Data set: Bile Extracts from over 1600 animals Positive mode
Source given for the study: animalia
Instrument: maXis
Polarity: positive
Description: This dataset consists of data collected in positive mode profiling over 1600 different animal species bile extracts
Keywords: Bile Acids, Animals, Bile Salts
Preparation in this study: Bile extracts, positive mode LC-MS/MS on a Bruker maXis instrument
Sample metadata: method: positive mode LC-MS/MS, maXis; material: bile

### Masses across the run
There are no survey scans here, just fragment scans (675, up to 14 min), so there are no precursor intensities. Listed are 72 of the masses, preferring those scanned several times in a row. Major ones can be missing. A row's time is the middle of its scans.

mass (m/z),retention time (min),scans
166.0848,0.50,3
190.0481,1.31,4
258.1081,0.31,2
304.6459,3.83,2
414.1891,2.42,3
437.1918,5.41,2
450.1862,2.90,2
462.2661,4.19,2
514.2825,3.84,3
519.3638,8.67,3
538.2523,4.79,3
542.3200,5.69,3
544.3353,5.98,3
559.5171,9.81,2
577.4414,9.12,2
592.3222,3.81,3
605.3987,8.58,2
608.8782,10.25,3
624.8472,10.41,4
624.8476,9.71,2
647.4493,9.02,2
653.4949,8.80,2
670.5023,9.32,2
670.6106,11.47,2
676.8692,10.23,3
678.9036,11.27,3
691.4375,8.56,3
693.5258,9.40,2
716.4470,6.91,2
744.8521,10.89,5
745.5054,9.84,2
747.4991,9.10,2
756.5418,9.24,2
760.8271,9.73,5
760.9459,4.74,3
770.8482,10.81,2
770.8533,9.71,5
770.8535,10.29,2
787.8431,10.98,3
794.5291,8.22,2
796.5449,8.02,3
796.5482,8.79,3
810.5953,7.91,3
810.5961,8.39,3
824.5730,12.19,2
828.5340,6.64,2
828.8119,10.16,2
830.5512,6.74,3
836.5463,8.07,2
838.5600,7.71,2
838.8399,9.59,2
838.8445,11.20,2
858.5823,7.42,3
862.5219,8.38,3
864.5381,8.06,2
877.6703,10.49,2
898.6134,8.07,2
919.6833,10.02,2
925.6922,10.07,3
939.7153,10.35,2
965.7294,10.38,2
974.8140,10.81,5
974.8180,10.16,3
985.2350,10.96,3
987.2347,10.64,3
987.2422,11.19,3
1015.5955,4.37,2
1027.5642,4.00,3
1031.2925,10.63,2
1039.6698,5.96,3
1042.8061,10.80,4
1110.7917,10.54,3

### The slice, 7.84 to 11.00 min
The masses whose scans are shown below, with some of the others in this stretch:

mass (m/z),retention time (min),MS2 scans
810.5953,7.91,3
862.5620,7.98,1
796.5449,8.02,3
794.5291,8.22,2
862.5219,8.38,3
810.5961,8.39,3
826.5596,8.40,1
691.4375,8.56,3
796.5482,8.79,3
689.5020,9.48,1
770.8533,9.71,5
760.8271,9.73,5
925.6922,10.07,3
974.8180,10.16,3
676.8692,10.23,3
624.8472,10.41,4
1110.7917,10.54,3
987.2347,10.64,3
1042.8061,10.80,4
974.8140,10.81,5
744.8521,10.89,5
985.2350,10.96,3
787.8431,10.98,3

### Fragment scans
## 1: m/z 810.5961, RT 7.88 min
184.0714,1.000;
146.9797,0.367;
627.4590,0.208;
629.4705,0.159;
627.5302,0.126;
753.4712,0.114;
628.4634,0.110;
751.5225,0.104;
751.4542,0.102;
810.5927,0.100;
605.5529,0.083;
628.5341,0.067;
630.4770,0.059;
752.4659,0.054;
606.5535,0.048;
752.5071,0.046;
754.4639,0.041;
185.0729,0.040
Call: Likely formula C46H84NO8P ([M+H]+, ion C46H85NO8P+). A better scan would help confirm this. Estimated probability 0.88.
Assigned peaks: 605.5529 C39H73O4+ | 606.5535 C35H77NO4P+ | 628.4634 C35H67NO6P+ | 751.5225 C43H76O8P+ loss of C3H9N | 810.5927 C46H85NO8P+ precursor

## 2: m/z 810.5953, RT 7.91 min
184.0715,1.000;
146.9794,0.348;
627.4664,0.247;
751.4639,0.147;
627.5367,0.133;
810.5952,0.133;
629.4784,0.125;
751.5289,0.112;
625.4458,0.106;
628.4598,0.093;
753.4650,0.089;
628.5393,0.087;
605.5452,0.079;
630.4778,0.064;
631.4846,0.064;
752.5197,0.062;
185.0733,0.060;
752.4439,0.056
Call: Likely formula C46H84NO8P ([M+H]+, ion C46H85NO8P+). Estimated probability 0.76.
Assigned peaks: 627.5367 C41H71O4+ | 631.4846 C39H68O4P+ | 751.5289 C43H76O8P+ loss of C3H9N | 752.5197 C42H75NO8P+ loss of C4H10 | 810.5952 C46H85NO8P+ precursor

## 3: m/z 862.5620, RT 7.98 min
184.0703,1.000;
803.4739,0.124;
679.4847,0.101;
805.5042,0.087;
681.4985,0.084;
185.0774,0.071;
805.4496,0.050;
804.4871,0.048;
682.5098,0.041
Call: Best ion formula, uncertain: C46H82NNaO10P+. Another ion of the same compound would help confirm this. Estimated probability 0.68.
Assigned peaks: 185.0774 C7H14NaO4+ | 803.4739 C43H73NaO10P+ loss of C3H9N | 805.5042 C43H75NaO10P+ loss of C3H7N

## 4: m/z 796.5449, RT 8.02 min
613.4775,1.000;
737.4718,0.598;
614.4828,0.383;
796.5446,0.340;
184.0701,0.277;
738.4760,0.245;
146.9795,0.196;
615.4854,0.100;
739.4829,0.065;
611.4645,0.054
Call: Best ion formula, uncertain: C42H80NNaO9P+. Estimated probability 0.64.
Assigned peaks: 737.4718 C39H71NaO9P+ loss of C3H9N | 739.4829 C39H73NaO9P+ loss of C3H7N | 796.5446 C42H80NNaO9P+ precursor

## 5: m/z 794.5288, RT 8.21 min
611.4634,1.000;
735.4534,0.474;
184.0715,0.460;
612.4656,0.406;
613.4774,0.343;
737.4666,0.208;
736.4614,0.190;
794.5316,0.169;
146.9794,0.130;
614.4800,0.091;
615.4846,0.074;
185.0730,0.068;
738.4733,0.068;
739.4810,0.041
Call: Best ion formula, uncertain: C42H78NNaO9P+. Another ion of the same compound would help confirm this. Estimated probability 0.73.
Assigned peaks: 735.4534 C39H69NaO9P+ loss of C3H9N | 737.4666 C39H71NaO9P+ loss of C3H7N | 738.4733 C38H70NNaO9P+ loss of C4H8 | 739.4810 C39H73NaO9P+ loss of C3H5N | 794.5316 C42H78NNaO9P+ precursor

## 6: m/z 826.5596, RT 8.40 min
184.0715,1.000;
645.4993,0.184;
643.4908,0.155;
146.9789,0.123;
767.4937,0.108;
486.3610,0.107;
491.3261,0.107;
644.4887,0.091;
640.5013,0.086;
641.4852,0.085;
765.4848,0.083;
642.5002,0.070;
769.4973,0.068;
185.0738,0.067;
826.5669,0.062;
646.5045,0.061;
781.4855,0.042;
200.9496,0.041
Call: Best ion formula, uncertain: C45H81NO10P+. Estimated probability 0.56.
Assigned peaks: 491.3261 C29H48O4P+ | 769.4973 C42H74O10P+ loss of C3H7N | 826.5669 C45H81NO10P+ precursor

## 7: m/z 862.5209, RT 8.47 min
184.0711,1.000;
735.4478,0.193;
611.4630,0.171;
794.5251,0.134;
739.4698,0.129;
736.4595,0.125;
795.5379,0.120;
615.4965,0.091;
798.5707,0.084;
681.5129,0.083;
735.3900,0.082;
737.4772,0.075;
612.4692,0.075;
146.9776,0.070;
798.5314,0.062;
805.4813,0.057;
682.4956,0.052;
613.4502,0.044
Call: Best ion formula, uncertain: C47H77NO11P+. Estimated probability 0.63.
Assigned peaks: 735.3900 C39H60O11P+

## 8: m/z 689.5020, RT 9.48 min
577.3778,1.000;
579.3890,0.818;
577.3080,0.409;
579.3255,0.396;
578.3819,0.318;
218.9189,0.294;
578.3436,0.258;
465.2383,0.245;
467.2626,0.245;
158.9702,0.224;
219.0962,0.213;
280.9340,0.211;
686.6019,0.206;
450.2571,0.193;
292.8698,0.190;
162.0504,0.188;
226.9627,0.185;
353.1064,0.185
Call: Best ion formula, uncertain: C45H70O3P+.

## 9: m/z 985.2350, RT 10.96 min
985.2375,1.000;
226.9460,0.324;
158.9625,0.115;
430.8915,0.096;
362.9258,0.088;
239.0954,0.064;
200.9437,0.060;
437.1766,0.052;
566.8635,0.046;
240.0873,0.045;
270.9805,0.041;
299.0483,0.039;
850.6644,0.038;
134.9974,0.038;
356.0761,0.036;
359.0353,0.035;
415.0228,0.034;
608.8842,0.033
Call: Reads as siloxane background ion. A better scan would help confirm this. Estimated probability 0.93.

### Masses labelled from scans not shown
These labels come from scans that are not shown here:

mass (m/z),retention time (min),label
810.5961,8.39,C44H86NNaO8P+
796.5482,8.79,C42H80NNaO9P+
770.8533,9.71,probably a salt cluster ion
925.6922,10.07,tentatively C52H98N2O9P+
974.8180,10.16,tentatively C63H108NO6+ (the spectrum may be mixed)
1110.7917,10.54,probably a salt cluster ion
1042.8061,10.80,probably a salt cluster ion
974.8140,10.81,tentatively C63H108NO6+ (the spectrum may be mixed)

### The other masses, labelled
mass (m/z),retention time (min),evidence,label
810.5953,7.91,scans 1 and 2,probably C46H84NO8P [M+H]+
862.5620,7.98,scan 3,tentatively C46H82NNaO10P+
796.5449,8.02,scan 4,tentatively C42H80NNaO9P+
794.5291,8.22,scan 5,tentatively C42H78NNaO9P+
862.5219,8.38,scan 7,tentatively C47H77NO11P+
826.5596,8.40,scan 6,tentatively C45H81NO10P+
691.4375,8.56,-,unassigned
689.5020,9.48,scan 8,tentatively C45H70O3P+
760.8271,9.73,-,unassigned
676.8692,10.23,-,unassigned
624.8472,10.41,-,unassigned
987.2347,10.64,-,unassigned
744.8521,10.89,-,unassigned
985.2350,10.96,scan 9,probably a siloxane background ion
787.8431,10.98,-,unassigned